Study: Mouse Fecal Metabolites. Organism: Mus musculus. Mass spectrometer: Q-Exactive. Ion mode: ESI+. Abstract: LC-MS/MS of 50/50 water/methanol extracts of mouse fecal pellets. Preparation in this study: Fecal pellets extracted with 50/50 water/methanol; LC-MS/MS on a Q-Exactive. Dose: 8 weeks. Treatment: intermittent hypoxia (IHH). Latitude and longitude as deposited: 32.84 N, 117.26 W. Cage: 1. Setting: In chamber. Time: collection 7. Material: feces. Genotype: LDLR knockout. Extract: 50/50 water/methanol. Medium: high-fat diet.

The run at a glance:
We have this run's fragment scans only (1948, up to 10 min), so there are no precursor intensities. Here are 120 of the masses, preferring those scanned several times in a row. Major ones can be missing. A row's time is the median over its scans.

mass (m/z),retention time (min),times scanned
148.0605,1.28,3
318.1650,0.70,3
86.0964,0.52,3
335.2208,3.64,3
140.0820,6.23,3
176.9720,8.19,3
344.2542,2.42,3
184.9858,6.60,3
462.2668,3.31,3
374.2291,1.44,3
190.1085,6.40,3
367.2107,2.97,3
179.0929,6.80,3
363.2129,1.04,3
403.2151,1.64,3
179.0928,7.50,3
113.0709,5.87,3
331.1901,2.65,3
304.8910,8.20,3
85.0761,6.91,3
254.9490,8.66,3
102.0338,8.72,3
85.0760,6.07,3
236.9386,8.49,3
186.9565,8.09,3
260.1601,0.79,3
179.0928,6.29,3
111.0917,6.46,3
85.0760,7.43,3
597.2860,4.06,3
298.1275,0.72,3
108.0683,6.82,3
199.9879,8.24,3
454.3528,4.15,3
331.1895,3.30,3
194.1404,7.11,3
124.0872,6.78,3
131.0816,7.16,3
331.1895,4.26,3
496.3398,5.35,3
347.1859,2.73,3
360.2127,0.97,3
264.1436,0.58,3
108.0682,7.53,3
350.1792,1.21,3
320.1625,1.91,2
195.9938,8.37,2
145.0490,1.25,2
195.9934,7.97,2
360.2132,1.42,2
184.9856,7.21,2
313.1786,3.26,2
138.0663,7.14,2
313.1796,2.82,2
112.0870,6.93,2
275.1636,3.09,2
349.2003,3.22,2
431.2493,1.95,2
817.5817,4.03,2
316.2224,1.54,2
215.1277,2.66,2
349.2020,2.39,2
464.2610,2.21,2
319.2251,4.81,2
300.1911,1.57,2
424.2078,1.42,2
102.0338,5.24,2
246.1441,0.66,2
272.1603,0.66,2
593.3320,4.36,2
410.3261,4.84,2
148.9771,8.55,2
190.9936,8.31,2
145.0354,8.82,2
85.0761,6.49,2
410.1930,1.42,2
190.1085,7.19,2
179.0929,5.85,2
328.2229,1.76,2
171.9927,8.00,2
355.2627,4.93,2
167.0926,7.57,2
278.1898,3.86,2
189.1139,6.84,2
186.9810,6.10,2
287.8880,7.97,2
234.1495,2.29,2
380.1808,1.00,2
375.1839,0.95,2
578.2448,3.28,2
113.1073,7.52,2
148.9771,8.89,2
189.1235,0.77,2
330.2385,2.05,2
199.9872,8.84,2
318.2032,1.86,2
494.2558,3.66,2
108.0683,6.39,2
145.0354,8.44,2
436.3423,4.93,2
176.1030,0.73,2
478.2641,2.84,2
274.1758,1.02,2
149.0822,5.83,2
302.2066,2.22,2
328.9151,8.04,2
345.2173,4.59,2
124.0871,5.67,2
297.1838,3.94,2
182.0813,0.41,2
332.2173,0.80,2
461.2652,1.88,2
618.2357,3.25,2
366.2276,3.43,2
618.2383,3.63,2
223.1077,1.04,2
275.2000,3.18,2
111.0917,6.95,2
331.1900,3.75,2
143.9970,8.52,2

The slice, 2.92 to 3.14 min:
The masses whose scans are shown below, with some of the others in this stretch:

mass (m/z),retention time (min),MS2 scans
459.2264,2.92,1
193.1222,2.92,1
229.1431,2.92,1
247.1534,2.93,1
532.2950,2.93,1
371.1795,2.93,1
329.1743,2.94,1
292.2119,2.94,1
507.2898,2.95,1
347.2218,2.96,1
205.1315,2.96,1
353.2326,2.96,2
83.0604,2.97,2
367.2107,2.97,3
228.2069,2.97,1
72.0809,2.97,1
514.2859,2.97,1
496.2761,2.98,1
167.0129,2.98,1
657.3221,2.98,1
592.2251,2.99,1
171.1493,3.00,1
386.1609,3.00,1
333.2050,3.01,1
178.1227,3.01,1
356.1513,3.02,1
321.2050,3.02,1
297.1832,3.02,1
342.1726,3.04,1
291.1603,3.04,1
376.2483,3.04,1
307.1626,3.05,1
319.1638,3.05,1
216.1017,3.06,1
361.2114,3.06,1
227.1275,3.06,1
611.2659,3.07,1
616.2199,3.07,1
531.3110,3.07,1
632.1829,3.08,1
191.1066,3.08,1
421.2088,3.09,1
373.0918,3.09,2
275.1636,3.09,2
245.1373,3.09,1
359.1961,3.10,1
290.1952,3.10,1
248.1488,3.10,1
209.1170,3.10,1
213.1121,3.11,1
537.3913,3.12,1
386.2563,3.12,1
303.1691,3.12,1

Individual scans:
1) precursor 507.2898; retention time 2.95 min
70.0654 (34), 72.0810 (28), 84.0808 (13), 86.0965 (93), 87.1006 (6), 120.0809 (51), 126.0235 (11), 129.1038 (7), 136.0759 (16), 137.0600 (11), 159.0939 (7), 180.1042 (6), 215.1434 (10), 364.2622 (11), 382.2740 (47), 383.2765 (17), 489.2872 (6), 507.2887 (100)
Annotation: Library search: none. No formula scored well. By mass alone: 120.0809 C8H10N+, 86.0965 C5H12N+, 84.0808 C5H10N+, 72.0810 C4H10N+, 70.0654 C4H8N+. Often a marker: 120.0809 (phenylalanine immonium), 86.0965 (leucine or isoleucine immonium), 70.0654 (proline immonium); isomers are possible.

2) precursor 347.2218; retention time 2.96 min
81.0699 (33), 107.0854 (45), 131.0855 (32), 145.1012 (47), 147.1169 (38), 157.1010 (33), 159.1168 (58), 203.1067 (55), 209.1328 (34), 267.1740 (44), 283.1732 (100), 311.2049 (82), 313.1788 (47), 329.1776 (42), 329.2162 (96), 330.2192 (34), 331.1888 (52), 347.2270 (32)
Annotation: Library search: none. No formula scored well. By mass alone: 159.1168 C12H15+, 147.1169 C11H15+, 145.1012 C11H13+, 107.0854 C8H11+, 81.0699 C6H9+.

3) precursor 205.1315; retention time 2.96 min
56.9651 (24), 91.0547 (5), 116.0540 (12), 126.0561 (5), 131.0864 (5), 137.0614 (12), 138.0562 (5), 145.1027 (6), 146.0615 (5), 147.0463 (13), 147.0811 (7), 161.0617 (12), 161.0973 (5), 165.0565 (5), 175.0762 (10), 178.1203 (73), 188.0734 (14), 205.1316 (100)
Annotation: Ion formula probably C10H18N2NaO+. A better scan would help confirm this.

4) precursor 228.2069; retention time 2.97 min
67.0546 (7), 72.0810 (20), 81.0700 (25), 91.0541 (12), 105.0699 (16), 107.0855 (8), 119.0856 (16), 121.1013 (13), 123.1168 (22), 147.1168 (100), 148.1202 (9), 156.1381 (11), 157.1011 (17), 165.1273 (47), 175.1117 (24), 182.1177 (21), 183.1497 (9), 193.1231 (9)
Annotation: Ion formula probably C12H26N3O+. The call may need more than this one scan.

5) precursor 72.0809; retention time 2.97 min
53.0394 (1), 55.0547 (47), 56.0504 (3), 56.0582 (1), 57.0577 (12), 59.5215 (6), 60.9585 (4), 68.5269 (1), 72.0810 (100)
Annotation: Ion formula probably C4H10N+.

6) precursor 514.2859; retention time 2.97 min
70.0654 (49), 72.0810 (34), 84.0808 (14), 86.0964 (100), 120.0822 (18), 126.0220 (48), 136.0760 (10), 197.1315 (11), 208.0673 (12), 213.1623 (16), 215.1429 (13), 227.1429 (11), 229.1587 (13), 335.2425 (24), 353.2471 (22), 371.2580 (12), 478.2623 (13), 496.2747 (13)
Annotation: Ion formula probably C26H44NO7S+. A better scan would help confirm this.
Possible structures for C26H43NO7S [M+H]+ (probability): 7-oxo-taurodeoxycholate, CC(CCC(=O)NCCS(=O)(=O)O)C1CCC2C3C(=O)CC4CC(O)CCC4(C)C3CC(O)C12C: 0.15; other: 0.85

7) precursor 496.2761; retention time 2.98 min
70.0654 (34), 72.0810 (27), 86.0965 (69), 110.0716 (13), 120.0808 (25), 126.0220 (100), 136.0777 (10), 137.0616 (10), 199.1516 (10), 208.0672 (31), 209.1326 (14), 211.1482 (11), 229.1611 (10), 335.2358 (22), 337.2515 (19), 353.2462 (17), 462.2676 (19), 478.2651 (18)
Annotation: Composition C26H42NO6S+; not identified further. A better scan would help confirm this.
Possible structures (probability): CC(CCC(=O)NCCS(=O)(=O)O)C1CCC2C3CCC4CC(=O)CCC4(C)C3=CC(O)C12C as [M+H]+ (in silico): 0.09; CC(CCC(=O)NCCS(=O)(=O)O)C1CCC2C3C(O)CC4CC(=O)CCC4(C)C3CC(O)C12C as [M+H-H2O]+: 0.08; other: 0.83

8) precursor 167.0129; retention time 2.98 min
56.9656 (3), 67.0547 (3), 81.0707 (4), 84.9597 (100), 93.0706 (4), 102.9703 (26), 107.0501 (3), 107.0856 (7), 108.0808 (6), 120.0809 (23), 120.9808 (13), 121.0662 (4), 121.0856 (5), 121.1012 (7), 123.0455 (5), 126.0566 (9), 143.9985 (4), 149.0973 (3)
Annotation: Likely calcium adduct ion: CaC5H7N2O2+. A better scan would help confirm this.

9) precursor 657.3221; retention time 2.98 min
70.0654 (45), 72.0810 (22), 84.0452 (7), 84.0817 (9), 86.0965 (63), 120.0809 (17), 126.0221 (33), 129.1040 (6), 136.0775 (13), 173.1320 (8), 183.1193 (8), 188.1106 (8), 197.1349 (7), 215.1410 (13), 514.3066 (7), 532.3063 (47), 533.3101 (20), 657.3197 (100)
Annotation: Ion formula probably C27H45N8O11+. The call may need more than this one scan.

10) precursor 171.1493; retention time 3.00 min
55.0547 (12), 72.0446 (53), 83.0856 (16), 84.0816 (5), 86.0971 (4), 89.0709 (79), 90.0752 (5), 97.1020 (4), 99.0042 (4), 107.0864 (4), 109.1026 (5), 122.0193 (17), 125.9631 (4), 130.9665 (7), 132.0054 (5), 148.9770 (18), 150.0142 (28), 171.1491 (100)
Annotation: Tentatively 3-Cyclohexyl-1,1-dimethylurea, CN(C)C(=O)NC1CCCCC1 (C9H18N2O, [M+H]+).
Possible structures for C9H18N2O [M+H]+ (probability): 3-Cyclohexyl-1,1-dimethylurea, CN(C)C(=O)NC1CCCCC1: 0.62; other: 0.38

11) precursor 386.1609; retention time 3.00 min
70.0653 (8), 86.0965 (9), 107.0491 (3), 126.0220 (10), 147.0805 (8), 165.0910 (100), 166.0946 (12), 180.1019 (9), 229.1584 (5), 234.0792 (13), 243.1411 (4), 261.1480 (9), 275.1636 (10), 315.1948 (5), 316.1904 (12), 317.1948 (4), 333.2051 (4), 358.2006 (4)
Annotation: Assigned product ions: 275.1636 C17H23O3+, 261.1480 C16H21O3+, 234.0792 C9H16NO4S+, 180.1019 C10H14NO2+, 165.0910 C10H13O2+, 126.0220 C2H8NO3S+. Tentatively alpha-CEHC taurine, Cc1c(C)c2c(c(C)c1O)CCC(C)(CCC(=O)NCCS(=O)(=O)O)O2 (C18H27NO6S, [M+H]+).
Possible structures for C18H27NO6S [M+H]+ (probability): alpha-CEHC taurine, Cc1c(C)c2c(c(C)c1O)CCC(C)(CCC(=O)NCCS(=O)(=O)O)O2: 0.66; other: 0.34

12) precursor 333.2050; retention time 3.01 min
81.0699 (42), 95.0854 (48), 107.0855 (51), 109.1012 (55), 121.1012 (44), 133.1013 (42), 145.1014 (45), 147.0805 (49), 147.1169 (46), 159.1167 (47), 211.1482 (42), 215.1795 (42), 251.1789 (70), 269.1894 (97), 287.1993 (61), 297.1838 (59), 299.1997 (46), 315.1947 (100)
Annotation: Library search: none. No formula scored well. Precursor loses H2O to 315.1947, 2 H2O to 297.1838, CH2O2 to 287.1993, CH2O2 + H2O to 269.1894. By mass alone: 159.1167 C12H15+, 147.1169 C11H15+, 109.1012 C8H13+, 107.0855 C8H11+, 95.0854 C7H11+.

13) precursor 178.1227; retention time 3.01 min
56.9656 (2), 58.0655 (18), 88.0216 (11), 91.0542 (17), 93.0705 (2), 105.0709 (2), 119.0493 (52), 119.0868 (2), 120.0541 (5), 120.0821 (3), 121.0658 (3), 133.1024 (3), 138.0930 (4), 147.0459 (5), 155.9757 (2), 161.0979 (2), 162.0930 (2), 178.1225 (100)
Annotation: Composition C11H16NO+; not identified further.
Possible structures for C11H16NO [M]+ (probability): (3-formylphenyl)methyl-trimethylazanium, C[N+](C)(C)Cc1cccc(C=O)c1: 0.28; (2-formylphenyl)methyl-trimethylazanium, C[N+](C)(C)Cc1ccccc1C=O: 0.27; trimethyl(phenacyl)azanium, C[N+](C)(C)CC(=O)c1ccccc1: 0.16; (4-formylphenyl)methyl-trimethylazanium, C[N+](C)(C)Cc1ccc(C=O)cc1: 0.04; other: 0.25

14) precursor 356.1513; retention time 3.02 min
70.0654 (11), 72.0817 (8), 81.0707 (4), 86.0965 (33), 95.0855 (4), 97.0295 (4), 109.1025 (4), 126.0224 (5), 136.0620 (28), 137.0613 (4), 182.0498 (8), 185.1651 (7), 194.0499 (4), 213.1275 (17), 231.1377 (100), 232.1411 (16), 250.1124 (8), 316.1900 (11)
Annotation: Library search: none. No formula scored well. By mass alone: 86.0965 C5H12N+, 72.0817 C4H10N+, 70.0654 C4H8N+. Often a marker: 86.0965 (leucine or isoleucine immonium); isomers are possible.

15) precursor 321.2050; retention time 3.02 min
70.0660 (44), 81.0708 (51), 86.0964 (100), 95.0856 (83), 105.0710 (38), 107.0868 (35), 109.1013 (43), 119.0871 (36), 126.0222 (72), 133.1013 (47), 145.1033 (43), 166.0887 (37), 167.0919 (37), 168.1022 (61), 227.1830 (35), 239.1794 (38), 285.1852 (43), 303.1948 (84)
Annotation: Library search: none. No formula scored well. Precursor loses H2O to 303.1948, 2 H2O to 285.1852. By mass alone: 133.1013 C10H13+, 95.0856 C7H11+, 86.0964 C5H12N+, 81.0708 C6H9+, 70.0660 C4H8N+. Often a marker: 86.0964 (leucine or isoleucine immonium), 70.0660 (proline immonium); isomers are possible.

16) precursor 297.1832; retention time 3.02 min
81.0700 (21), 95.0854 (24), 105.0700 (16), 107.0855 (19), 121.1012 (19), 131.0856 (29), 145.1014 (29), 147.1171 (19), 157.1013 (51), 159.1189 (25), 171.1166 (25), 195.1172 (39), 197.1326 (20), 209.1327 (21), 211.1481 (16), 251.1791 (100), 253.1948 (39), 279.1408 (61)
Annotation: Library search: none. No formula scored well. Precursor loses CO2 to 253.1948, CH2O2 to 251.1791. By mass alone: 171.1166 C13H15+, 157.1013 C12H13+, 145.1014 C11H13+, 131.0856 C10H11+, 95.0854 C7H11+.

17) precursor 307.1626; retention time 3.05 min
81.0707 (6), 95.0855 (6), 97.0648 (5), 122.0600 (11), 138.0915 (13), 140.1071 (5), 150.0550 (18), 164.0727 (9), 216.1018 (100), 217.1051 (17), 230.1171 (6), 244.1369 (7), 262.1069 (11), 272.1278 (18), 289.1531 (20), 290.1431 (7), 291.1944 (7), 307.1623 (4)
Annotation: Ion formula probably C16H23N2O4+. A better scan would help confirm this.

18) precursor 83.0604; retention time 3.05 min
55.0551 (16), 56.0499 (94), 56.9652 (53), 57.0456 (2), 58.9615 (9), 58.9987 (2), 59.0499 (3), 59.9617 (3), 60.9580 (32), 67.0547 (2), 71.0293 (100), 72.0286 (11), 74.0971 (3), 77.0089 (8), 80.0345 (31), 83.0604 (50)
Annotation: Composition C4H7N2+; not identified further. A better scan would help confirm this. Much of the strong signal is not assigned to this ion.

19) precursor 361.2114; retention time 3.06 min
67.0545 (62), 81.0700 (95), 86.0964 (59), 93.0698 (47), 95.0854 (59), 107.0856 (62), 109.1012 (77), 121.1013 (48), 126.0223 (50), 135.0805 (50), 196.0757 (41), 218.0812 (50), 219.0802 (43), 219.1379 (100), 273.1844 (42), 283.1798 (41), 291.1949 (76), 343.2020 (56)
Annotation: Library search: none. Tentative formulas, best first: C20H29N2O4+, score 0.70. If right, neutral C20H28N2O4, [M+H]+. Under C20H29N2O4+: fragments: 291.1949 C18H27O3+, 219.1379 C14H19O2+, 109.1012 C8H13+, 81.0700 C6H9+. Precursor loses H2O to 343.2020.

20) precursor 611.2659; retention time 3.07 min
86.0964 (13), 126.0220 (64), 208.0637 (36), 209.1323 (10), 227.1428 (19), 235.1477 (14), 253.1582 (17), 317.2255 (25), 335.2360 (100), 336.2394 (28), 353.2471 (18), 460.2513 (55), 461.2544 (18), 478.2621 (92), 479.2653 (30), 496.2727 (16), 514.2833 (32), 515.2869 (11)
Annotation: Peaks explained: 478.2621 C22H40NO10+, 460.2513 C22H38NO9+, 208.0637 C7H14NO4S+, 126.0220 C2H8NO3S+. Ion C26H47N2O10S2+, likely [M+NH4]+ of C26H43NO10S2; structure open.

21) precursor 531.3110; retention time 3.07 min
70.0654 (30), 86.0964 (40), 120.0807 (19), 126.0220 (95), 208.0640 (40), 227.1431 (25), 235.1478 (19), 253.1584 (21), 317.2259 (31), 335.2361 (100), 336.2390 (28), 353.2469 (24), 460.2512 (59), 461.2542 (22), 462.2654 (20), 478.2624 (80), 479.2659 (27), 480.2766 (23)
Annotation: Ion C26H47N2O7S+, likely [M+NH4]+ of C26H43NO7S; structure open.
Possible structures for C26H43NO7S [M+NH4]+ (probability): 7-oxo-taurodeoxycholate, CC(CCC(=O)NCCS(=O)(=O)O)C1CCC2C3C(=O)CC4CC(O)CCC4(C)C3CC(O)C12C: 0.44; other: 0.56

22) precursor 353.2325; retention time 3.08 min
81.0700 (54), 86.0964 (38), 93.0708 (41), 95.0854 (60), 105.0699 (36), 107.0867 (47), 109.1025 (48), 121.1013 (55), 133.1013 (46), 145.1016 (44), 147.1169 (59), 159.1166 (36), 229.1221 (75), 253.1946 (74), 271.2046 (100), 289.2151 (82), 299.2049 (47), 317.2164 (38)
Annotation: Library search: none. Tentative formulas, best first: C21H29N4O+, score 0.26. Precursor loses CH2O2 + H2O to 289.2151. By mass alone: 147.1169 C11H15+, 121.1013 C9H13+, 107.0867 C8H11+, 95.0854 C7H11+, 81.0700 C6H9+.

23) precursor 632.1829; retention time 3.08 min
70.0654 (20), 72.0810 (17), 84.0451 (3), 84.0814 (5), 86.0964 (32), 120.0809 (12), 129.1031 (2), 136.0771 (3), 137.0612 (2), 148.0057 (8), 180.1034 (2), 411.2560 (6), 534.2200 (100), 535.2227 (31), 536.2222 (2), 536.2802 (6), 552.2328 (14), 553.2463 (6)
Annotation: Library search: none. No formula scored well. By mass alone: 120.0809 C8H10N+, 86.0964 C5H12N+, 72.0810 C4H10N+, 70.0654 C4H8N+. Often a marker: 86.0964 (leucine or isoleucine immonium), 70.0654 (proline immonium); isomers are possible.

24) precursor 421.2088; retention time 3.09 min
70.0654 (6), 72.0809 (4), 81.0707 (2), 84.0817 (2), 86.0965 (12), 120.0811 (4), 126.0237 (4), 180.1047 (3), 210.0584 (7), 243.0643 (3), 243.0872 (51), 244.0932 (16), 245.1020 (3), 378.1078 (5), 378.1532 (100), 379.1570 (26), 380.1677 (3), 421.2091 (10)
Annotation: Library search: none. No formula scored well. By mass alone: 86.0965 C5H12N+, 70.0654 C4H8N+.

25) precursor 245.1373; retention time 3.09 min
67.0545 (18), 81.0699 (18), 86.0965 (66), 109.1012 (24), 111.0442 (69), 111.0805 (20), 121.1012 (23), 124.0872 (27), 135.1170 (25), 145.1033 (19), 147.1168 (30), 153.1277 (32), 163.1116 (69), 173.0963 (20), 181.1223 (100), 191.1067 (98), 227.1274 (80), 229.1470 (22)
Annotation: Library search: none. No formula scored well. Precursor loses H2O to 227.1274, 3 H2O to 191.1067, CH2O2 + H2O to 181.1223. By mass alone: 147.1168 C11H15+, 135.1170 C10H15+, 121.1012 C9H13+, 109.1012 C8H13+, 86.0965 C5H12N+. Often a marker: 86.0965 (leucine or isoleucine immonium); isomers are possible.

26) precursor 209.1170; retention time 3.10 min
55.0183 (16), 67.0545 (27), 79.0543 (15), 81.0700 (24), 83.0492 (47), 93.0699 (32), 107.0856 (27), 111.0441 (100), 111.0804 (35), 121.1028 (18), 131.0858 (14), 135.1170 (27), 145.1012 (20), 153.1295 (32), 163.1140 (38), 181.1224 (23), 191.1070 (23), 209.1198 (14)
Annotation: Assigned ions: 111.0804 C7H11O+, 111.0441 C6H7O2+, 83.0492 C5H7O+. Composition C12H17O3+; not identified further.

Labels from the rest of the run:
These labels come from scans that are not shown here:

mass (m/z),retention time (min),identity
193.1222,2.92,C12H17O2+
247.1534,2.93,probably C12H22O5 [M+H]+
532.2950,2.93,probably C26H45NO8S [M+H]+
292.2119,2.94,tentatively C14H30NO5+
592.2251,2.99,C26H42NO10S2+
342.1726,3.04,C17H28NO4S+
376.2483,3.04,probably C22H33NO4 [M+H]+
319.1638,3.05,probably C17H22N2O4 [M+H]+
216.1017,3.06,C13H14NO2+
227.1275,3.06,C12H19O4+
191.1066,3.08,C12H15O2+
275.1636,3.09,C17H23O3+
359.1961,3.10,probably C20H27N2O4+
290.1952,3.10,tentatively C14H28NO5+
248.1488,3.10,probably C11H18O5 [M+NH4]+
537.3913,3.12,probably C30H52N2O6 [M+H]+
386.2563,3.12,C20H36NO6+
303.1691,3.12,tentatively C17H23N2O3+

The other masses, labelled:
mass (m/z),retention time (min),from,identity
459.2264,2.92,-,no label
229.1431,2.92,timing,probably [M+H-H2O]+ of the molecule that gives 247.1534 (C12H22O5)
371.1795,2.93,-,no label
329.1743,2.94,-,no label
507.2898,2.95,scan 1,no label
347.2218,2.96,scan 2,no label
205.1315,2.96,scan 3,tentatively C10H18N2NaO+
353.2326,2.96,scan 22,no label
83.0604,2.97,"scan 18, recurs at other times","probably C4H7N2+ (the spectrum may be mixed) (perhaps background, or a peak's tail)"
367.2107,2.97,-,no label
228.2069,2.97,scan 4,tentatively C12H26N3O+
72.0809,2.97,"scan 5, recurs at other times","tentatively C4H10N+ (perhaps background, or a peak's tail)"
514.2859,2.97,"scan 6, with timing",probably [M+H-H2O]+ of the molecule that gives 532.2950 (C26H45NO8S)
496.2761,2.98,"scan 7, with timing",probably [M+H-2H2O]+ of the molecule that gives 532.2950 (C26H45NO8S)
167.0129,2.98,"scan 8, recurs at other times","probably a calcium adduct ion (perhaps background, or a peak's tail)"
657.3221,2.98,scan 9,tentatively C27H45N8O11+
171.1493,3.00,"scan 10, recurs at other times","tentatively 3-Cyclohexyl-1,1-dimethylurea, C9H18N2O [M+H]+ (perhaps background, or a peak's tail)"
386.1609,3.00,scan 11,"tentatively alpha-CEHC taurine, C18H27NO6S [M+H]+"
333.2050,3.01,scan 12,no label
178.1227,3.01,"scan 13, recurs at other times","C11H16NO+ (perhaps background, or a peak's tail)"
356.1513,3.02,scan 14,no label
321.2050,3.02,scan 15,no label
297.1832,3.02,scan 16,no label
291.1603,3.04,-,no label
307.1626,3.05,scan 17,tentatively C16H23N2O4+
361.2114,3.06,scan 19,no label
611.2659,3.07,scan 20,probably C26H43NO10S2 [M+NH4]+
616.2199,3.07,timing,probably [M+Na]+ of the molecule that gives 611.2659 (C26H43NO10S2)
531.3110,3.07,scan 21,probably C26H43NO7S [M+NH4]+
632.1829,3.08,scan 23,no label
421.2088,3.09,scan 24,no label
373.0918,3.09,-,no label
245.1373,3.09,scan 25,no label
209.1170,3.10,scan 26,C12H17O3+
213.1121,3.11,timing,probably [M+H-H2O]+ of the molecule that gives 248.1488 (C11H18O5)

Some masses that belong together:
- At 2.93 min, 2 masses probably come from one molecule, C12H22O5: 247.1534 [M+H]+ and 229.1431 [M+H-H2O]+.
- At 2.93 min, 3 masses probably come from one molecule, C26H45NO8S: 532.2950 [M+H]+, 514.2859 [M+H-H2O]+ and 496.2761 [M+H-2H2O]+.
- At 3.07 min, 2 masses probably come from one molecule, C26H43NO10S2: 611.2659 [M+NH4]+ and 616.2199 [M+Na]+.
- At 3.10 min, 2 masses probably come from one molecule, C11H18O5: 248.1488 [M+NH4]+ and 213.1121 [M+H-H2O]+.